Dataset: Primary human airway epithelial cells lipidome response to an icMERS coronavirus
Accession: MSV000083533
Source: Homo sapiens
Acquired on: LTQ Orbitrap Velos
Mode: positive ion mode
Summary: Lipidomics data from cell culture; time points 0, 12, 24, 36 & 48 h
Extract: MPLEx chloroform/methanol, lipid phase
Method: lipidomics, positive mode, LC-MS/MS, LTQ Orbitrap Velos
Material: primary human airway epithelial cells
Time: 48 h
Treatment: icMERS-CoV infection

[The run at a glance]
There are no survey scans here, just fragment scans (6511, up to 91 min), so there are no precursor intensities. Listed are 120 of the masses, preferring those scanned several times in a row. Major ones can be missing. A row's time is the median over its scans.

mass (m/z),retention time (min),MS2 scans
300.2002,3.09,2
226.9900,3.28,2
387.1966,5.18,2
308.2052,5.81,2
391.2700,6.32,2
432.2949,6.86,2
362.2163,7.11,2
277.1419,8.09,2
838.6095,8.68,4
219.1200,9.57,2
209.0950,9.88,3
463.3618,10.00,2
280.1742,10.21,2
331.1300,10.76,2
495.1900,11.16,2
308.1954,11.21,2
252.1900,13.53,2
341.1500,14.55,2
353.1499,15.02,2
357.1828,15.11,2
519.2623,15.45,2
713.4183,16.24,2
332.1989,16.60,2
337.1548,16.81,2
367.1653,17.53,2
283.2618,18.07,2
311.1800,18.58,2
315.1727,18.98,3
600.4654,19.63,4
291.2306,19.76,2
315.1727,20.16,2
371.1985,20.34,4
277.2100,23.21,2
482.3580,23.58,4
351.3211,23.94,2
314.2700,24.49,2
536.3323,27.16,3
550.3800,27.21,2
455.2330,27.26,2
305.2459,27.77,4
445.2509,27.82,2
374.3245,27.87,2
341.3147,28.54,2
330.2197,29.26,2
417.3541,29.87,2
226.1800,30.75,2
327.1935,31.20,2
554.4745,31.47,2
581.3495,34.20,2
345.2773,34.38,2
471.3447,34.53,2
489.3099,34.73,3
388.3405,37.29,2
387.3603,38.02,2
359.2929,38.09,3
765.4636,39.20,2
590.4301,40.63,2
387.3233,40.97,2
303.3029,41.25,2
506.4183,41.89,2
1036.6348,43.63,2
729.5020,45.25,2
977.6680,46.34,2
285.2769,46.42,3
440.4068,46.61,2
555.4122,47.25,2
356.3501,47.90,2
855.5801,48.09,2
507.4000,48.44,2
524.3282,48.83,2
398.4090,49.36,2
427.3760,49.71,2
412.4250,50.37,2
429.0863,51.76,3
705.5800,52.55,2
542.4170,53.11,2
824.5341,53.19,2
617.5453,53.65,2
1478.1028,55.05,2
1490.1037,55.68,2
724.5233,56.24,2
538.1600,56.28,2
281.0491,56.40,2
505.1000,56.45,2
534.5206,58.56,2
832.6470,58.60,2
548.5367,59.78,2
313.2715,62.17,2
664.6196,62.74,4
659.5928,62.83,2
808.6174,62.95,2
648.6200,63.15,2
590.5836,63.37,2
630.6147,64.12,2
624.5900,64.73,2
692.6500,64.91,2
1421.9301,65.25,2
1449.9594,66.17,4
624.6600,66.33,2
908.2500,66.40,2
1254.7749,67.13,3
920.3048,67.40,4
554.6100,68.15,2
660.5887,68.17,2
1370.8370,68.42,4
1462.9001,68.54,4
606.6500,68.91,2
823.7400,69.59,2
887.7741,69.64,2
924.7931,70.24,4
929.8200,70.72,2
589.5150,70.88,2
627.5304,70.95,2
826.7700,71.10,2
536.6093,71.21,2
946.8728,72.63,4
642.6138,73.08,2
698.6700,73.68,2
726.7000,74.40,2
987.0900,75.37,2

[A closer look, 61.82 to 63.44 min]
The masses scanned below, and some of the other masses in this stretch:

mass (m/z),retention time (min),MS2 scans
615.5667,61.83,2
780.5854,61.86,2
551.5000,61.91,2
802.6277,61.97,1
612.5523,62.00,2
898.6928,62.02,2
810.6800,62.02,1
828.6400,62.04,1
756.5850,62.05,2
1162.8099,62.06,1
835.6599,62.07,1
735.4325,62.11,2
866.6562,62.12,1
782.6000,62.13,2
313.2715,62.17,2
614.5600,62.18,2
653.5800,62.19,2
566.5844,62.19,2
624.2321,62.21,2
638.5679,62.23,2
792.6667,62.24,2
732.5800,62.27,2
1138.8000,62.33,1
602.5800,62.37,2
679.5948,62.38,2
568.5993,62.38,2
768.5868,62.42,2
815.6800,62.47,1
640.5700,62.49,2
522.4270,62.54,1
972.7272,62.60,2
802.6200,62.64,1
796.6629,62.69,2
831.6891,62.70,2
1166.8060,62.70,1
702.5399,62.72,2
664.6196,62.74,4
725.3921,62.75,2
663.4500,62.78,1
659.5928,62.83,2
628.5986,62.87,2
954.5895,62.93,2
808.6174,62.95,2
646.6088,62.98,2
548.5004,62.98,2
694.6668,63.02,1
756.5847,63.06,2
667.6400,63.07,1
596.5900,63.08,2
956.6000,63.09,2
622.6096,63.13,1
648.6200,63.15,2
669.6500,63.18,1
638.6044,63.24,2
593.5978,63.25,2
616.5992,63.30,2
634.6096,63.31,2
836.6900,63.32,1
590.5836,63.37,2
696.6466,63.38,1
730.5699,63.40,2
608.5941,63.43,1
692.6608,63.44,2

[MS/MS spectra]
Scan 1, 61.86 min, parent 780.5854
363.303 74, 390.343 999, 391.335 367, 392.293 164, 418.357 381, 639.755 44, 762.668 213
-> Tentative composition C45H83NO7P+.

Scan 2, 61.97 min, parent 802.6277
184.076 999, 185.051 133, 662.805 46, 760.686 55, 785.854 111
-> Ion formula C45H89NO8P+; adduct and structure open.

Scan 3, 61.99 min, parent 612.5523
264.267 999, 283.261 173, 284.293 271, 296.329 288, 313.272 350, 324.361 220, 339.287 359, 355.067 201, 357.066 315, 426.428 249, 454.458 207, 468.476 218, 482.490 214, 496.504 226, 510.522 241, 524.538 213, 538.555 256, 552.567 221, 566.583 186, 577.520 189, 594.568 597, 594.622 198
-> Ion formula C37H74NO5+; adduct and structure open. Confidence 0.97. Likely class: Glycerolipids.
Peaks: 264.267 = C18H34N+ | 283.261 = C18H35O2+ | 284.293 = C18H38NO+ | 296.329 = C20H42N+ | 313.272 = C19H37O3+ | 324.361 = C22H46N+ | 339.287 = C21H39O3+ | 426.428 = C27H56NO2+ loss of C10H18O3 | 454.458 = C29H60NO2+ loss of C8H14O3 | 468.476 = C30H62NO2+ loss of C7H12O3 | 482.490 = C31H64NO2+ loss of C6H10O3 | 496.504 = C32H66NO2+ loss of C5H8O3 | 510.522 = C33H68NO2+ loss of C4H6O3 | 524.538 = C34H70NO2+ loss of C3H4O3 | 538.555 = C35H72NO2+ loss of C2H2O3

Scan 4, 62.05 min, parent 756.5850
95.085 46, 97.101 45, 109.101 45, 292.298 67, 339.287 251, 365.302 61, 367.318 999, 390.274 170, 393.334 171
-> Ion formula C43H83NO7P+; adduct and structure open. Confidence 0.98. Likely class: Glycerophospholipids.
Peaks: 95.085 = C7H11+ | 97.101 = C7H13+ | 109.101 = C8H13+ | 292.298 = C20H38N+ | 339.287 = C21H39O3+ | 365.302 = C23H41O3+ | 367.318 = C23H43O3+ | 390.274 = C20H41NO4P+ | 393.334 = C25H45O3+

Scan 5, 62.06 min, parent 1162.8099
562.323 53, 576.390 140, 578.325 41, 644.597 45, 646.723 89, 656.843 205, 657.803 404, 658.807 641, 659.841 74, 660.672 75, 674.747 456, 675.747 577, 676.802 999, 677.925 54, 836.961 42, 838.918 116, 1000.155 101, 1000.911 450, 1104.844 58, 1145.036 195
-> Tentative composition C59H108N11O12+.

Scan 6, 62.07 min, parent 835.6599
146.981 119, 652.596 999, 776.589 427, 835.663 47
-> Lipid SM 42:2;O2 (C47H93N2O6P, [M+Na]+); chains and positions are not fixed. Confidence 0.94.
Peaks: 146.981 = C2H5NaO4P+ | 776.589 = C44H84NNaO6P+ loss of C3H9N | 835.663 = C47H93N2NaO6P+ (precursor)

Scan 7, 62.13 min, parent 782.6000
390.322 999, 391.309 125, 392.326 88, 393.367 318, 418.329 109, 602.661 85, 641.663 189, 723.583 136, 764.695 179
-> Tentative composition C45H85NO7P+. Confidence 0.65.
Peaks: 418.329 = C26H44NO3+

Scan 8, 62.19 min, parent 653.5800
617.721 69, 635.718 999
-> Likely inorganic or metal-containing ion. Confidence 0.65.

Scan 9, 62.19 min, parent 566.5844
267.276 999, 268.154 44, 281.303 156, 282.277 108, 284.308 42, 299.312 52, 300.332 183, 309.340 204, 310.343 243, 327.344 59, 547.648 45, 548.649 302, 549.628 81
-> Ion formula C37H76NO2+; adduct and structure open. A better scan would help confirm this.

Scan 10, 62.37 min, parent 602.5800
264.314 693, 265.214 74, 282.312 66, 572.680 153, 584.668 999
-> Ion formula C40H76NO2+; adduct and structure open. A better scan would help confirm this. Some main peaks are unassigned, so the spectrum may be mixed.

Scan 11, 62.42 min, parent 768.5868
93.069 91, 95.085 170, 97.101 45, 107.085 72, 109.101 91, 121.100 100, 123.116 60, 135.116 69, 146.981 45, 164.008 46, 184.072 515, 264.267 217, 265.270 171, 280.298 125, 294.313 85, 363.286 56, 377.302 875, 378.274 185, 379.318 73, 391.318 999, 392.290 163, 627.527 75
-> Ion formula C44H83NO7P+; adduct and structure open. Confidence 0.98. Likely class: Glycerophospholipids.
Peaks: 93.069 = C7H9+ | 95.085 = C7H11+ | 97.101 = C7H13+ | 107.085 = C8H11+ | 109.101 = C8H13+ | 121.100 = C9H13+ | 123.116 = C9H15+ | 135.116 = C10H15+ | 184.072 = C5H15NO4P+ | 264.267 = C18H34N+ | 280.298 = C19H38N+ | 294.313 = C20H40N+ | 363.286 = C23H39O3+ | 377.302 = C24H41O3+ | 378.274 = C19H41NO4P+ | 379.318 = C24H43O3+ | 391.318 = C25H43O3+ | 392.290 = C20H43NO4P+

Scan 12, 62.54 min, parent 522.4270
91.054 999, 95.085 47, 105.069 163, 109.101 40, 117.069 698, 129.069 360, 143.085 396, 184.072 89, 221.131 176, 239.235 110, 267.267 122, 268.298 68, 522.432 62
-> Formula candidates: C35H56NO2+, score 0.88. If C35H56NO2+: fragment formulas: 268.298 C18H38N+, 267.267 C18H35O+, 239.235 C16H31O+, 221.131 C17H17+, 143.085 C11H11+, 129.069 C10H9+, 117.069 C9H9+, 109.101 C8H13+, 105.069 C8H9+, 95.085 C7H11+, 91.054 C7H7+.

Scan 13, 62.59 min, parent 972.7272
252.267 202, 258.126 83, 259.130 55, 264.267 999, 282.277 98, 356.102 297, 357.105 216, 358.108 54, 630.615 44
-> Ion C54H102NO13+, likely [M+H]+ of C54H101NO13; structure open. Confidence 0.94. Likely class: Sphingolipids.
Peaks: 252.267 = C17H34N+ | 258.126 = C19H16N+ | 264.267 = C18H34N+ | 282.277 = C18H36NO+ | 630.615 = C42H80NO2+

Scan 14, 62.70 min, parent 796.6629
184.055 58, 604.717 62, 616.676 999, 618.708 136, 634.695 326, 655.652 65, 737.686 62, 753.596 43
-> Ion formula C47H90NO8+; adduct and structure open. A better scan would help confirm this.

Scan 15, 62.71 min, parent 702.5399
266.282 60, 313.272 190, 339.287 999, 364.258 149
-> Ion C39H77NO7P+, likely [M+H]+ of C39H76NO7P; structure open. Confidence 0.99. Likely class: Glycerophospholipids.
Peaks: 266.282 = C18H36N+ | 313.272 = C19H37O3+ | 339.287 = C21H39O3+ | 364.258 = C18H39NO4P+

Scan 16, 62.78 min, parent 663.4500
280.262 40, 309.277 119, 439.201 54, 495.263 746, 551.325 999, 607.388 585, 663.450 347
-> Likely Tris(2,4-di-tert-butylphenyl)phosphate, CC(C)(C)c1ccc(OP(=O)(Oc2ccc(C(C)(C)C)cc2C(C)(C)C)Oc2ccc(C(C)(C)C)cc2C(C)(C)C)c(C(C)(C)C)c1 (C42H63O4P, [M+H]+). Confidence 0.79. Likely class: Organic phosphoric acids and derivatives.
Ranked candidates for C42H63O4P [M+H]+: Tris(2,4-di-tert-butylphenyl)phosphate, CC(C)(C)c1ccc(OP(=O)(Oc2ccc(C(C)(C)C)cc2C(C)(C)C)Oc2ccc(C(C)(C)C)cc2C(C)(C)C)c(C(C)(C)C)c1 (0.79) | tris(3,5-ditert-butylphenyl) phosphate, CC(C)(C)c1cc(OP(=O)(Oc2cc(C(C)(C)C)cc(C(C)(C)C)c2)Oc2cc(C(C)(C)C)cc(C(C)(C)C)c2)cc(C(C)(C)C)c1 (0.04) | none of these (0.17)
Peaks: 439.201 = C26H32O4P+ | 495.263 = C30H40O4P+ loss of C12H24 | 551.325 = C34H48O4P+ loss of C8H16 | 607.388 = C38H56O4P+ loss of C4H8 | 663.450 = C42H64O4P+ (precursor)

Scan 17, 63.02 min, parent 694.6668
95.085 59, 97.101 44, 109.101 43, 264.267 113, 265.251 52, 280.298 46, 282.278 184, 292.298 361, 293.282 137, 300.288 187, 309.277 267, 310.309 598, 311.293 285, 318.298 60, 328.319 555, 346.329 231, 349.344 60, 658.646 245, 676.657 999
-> Ion C44H88NO4+, likely [M+H]+ of C44H87NO4; structure open. Confidence 0.96. Likely class: Sphingolipids.
Peaks: 95.085 = C7H11+ | 97.101 = C7H13+ | 109.101 = C8H13+ | 264.267 = C18H34N+ | 265.251 = C18H33O+ | 280.298 = C19H38N+ | 282.278 = C18H36NO+ | 292.298 = C20H38N+ | 293.282 = C20H37O+ | 300.288 = C18H38NO2+ | 309.277 = C20H37O2+ | 310.309 = C20H40NO+ | 311.293 = C20H39O2+ | 318.298 = C18H40NO3+ | 328.319 = C20H42NO2+ | 346.329 = C20H44NO3+ | 349.344 = C24H45O+ | 658.646 = C44H84NO2+ loss of 2 H2O | 676.657 = C44H86NO3+ loss of H2O

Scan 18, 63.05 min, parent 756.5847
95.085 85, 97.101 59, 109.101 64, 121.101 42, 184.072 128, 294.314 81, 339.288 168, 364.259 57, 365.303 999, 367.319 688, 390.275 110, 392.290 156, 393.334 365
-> Ion formula C43H83NO7P+; adduct and structure open. Confidence 1.00. Likely class: Glycerophospholipids.
Peaks: 95.085 = C7H11+ | 97.101 = C7H13+ | 109.101 = C8H13+ | 121.101 = C9H13+ | 184.072 = C5H15NO4P+ | 294.314 = C20H40N+ | 339.288 = C21H39O3+ | 364.259 = C18H39NO4P+ | 365.303 = C23H41O3+ | 367.319 = C23H43O3+ | 393.334 = C25H45O3+

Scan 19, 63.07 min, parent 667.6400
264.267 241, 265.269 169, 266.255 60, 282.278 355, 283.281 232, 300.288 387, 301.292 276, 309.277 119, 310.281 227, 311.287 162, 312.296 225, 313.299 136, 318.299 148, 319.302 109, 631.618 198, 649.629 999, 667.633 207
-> Precursor loses H2O to 649.629, 2 H2O to 631.618.

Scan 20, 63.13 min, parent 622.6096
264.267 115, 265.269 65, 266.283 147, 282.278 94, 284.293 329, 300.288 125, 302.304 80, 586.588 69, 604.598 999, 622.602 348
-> Ion C40H80NO3+, likely [M+H]+ of C40H79NO3; structure open. Confidence 0.97. Likely class: Sphingolipids.
Peaks: 264.267 = C18H34N+ | 266.283 = C18H36N+ | 282.278 = C18H36NO+ | 284.293 = C18H38NO+ | 300.288 = C18H38NO2+ | 302.304 = C18H40NO2+ | 586.588 = C40H76NO+ loss of 2 H2O | 604.598 = C40H78NO2+ loss of H2O | 622.602 = C40H80NO3+ (precursor)

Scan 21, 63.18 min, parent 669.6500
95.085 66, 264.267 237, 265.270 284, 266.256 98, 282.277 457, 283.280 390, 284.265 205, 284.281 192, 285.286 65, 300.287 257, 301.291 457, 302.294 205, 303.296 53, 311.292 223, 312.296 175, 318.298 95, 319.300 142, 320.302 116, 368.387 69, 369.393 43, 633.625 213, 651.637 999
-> Ion C41H85N2O4+, likely [M+H]+ of C41H84N2O4; structure open. Confidence 0.84.
Ranked candidates for C41H84N2O4 [M+H]+: CCCCCCCCCCCCCCC(O)C(O)C(CO)NC(=O)CCCCCCCCCCCCCCCCCCCCCCN (in silico) (0.09) | CCCCCCCCCCCCCCCCCCCCCCNC(=O)NC(CO)C(O)C(O)CCCCCCCCCCCCCC (in silico) (0.03) | CCCCCCCCCCCCCCC(O)C(O)C(CO)NC(=O)CCCCCCCCN(CCCCCCC)CCCCCCC (in silico) (0.03) | none of these (0.85)
Peaks: 95.085 = C7H11+ | 264.267 = C18H34N+ | 282.277 = C18H36NO+ | 300.287 = C18H38NO2+ | 311.292 = C20H39O2+ | 318.298 = C18H40NO3+ | 368.387 = C24H50NO+ | 633.625 = C41H81N2O2+ loss of 2 H2O | 651.637 = C41H83N2O3+ loss of H2O

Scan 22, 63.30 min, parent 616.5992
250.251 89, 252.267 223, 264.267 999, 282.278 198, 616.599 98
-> Ion formula C41H78NO2+; adduct and structure open. Confidence 0.99. Likely class: Sphingolipids.
Peaks: 250.251 = C17H32N+ | 252.267 = C17H34N+ | 264.267 = C18H34N+ | 282.278 = C18H36NO+ | 616.599 = C41H78NO2+ (precursor)

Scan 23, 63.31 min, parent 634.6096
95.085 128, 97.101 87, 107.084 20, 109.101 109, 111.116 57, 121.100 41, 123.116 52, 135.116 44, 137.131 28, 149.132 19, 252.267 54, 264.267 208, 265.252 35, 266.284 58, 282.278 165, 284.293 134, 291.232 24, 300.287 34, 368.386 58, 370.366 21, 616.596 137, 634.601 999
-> The fragments point to ceramide: Cer 18:1;O2/23:1, C41H79NO3, [M+H]+.
Peaks: 95.085 = C7H11+ | 97.101 = C7H13+ | 107.084 = C8H11+ | 109.101 = C8H13+ | 111.116 = C8H15+ | 121.100 = C9H13+ | 123.116 = C9H15+ | 135.116 = C10H15+ | 137.131 = C10H17+ | 149.132 = C11H17+ | 252.267 = C17H34N+ | 264.267 = C18H34N+ | 265.252 = C18H33O+ | 266.284 = C18H36N+ | 282.278 = C18H36NO+ | 284.293 = C18H38NO+ | 291.232 = C19H31O2+ | 300.287 = C18H38NO2+ | 368.386 = C24H50NO+ | 370.366 = C23H48NO2+ | 616.596 = C41H78NO2+ loss of H2O

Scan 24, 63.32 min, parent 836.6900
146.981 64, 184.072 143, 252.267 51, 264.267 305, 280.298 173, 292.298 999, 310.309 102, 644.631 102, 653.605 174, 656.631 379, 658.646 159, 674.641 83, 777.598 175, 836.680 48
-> hexosylceramide; HexCer 44:3;O2; C50H93NO8; [M+H]+.
Peaks: 252.267 = C17H34N+ | 264.267 = C18H34N+ | 280.298 = C19H38N+ | 292.298 = C20H38N+ | 310.309 = C20H40NO+ | 644.631 = C43H82NO2+ loss of C7H12O6 | 653.605 = C41H81O5+ loss of C9H13NO3 | 656.631 = C44H82NO2+ loss of C6H12O6 | 658.646 = C44H84NO2+ loss of C6H10O6 | 674.641 = C44H84NO3+ loss of C6H10O5

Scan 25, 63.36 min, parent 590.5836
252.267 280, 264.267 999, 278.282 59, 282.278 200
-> ceramide; Cer 18:1;O2/21:0; C39H77NO3; [M+H-H2O]+.
Peaks: 252.267 = C17H34N+ | 264.267 = C18H34N+ | 278.282 = C19H36N+ | 282.278 = C18H36NO+

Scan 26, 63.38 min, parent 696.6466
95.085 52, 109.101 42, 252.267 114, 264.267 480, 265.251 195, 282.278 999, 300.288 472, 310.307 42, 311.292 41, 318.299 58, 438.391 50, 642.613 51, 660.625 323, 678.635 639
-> Ion C43H86NO5+, likely [M+H]+ of C43H85NO5; structure open. Confidence 0.99. Likely class: Sphingolipids.
Peaks: 95.085 = C7H11+ | 109.101 = C8H13+ | 252.267 = C17H34N+ | 264.267 = C18H34N+ | 265.251 = C18H33O+ | 282.278 = C18H36NO+ | 300.288 = C18H38NO2+ | 310.307 = C20H40NO+ | 311.292 = C20H39O2+ | 318.299 = C18H40NO3+ | 438.391 = C27H52NO3+ | 642.613 = C43H80NO2+ loss of 3 H2O | 660.625 = C43H82NO3+ loss of 2 H2O | 678.635 = C43H84NO4+ loss of H2O

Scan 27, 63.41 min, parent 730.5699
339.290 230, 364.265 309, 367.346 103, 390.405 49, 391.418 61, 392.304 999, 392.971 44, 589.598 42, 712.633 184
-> Ion formula C41H81NO7P+; adduct and structure open. Confidence 0.97. Likely class: Glycerophospholipids. A better scan would help confirm this.
Peaks: 339.290 = C24H37N+• | 390.405 = C27H52N+

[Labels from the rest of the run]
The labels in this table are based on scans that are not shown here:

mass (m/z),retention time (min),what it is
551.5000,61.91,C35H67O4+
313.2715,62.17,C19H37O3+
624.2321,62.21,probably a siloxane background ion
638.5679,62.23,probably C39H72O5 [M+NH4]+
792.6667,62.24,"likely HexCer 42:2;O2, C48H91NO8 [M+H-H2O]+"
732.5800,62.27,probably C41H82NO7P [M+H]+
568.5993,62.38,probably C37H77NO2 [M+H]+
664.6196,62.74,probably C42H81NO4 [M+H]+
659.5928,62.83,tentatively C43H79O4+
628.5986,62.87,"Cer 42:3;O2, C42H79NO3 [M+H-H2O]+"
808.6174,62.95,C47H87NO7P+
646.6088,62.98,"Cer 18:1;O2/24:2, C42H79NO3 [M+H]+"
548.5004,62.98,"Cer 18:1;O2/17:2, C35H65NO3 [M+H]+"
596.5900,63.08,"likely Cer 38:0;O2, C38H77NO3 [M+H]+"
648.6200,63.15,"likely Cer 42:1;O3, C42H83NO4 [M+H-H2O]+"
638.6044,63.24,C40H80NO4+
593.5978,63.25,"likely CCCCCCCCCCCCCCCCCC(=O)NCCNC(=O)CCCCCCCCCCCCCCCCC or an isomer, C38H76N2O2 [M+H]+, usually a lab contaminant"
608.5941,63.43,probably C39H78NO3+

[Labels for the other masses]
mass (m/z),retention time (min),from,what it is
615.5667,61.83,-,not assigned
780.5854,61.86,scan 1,tentatively C45H83NO7P+
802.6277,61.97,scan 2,probably C45H89NO8P+
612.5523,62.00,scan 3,C37H74NO5+
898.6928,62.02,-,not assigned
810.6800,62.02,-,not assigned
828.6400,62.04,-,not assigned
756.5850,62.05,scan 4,C43H83NO7P+
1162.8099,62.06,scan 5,tentatively C59H108N11O12+
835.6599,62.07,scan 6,"SM 42:2;O2, C47H93N2O6P [M+Na]+"
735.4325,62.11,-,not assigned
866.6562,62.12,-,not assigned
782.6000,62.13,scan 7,tentatively C45H85NO7P+
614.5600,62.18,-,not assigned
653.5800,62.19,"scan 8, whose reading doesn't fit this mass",not assigned
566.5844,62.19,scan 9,probably C37H76NO2+
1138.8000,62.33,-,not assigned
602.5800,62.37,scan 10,probably C40H76NO2+ (the spectrum may be mixed)
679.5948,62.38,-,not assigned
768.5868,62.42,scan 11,C44H83NO7P+
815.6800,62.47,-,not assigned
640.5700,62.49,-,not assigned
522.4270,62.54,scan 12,not assigned
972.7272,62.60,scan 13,probably C54H101NO13 [M+H]+
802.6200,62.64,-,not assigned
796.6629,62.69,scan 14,probably C47H90NO8+
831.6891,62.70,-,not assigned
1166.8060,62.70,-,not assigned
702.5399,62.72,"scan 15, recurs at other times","probably C39H76NO7P [M+H]+ (perhaps background, or a peak's tail)"
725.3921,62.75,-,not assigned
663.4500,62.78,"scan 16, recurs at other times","likely Tris(2,4-di-tert-butylphenyl)phosphate, C42H63O4P [M+H]+, usually a lab contaminant (perhaps background, or a peak's tail)"
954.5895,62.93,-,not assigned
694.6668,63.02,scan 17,probably C44H87NO4 [M+H]+
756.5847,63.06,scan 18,C43H83NO7P+
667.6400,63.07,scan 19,not assigned
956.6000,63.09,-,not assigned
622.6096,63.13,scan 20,probably C40H79NO3 [M+H]+
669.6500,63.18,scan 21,probably C41H84N2O4 [M+H]+
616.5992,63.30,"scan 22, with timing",probably [M+H-H2O]+ of the molecule that gives 634.6096 (Cer 18:1;O2/23:1)
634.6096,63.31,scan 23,"Cer 18:1;O2/23:1, C41H79NO3 [M+H]+"
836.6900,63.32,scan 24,"HexCer 44:3;O2, C50H93NO8 [M+H]+"
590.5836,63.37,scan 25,"Cer 18:1;O2/21:0, C39H77NO3 [M+H-H2O]+"
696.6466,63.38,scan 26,probably C43H85NO5 [M+H]+
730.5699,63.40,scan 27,probably C41H81NO7P+
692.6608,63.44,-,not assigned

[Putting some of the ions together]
- At 63.31 min, 2 masses probably come from one molecule, Cer 18:1;O2/23:1 (C41H79NO3): 634.6096 [M+H]+ and 616.5992 [M+H-H2O]+.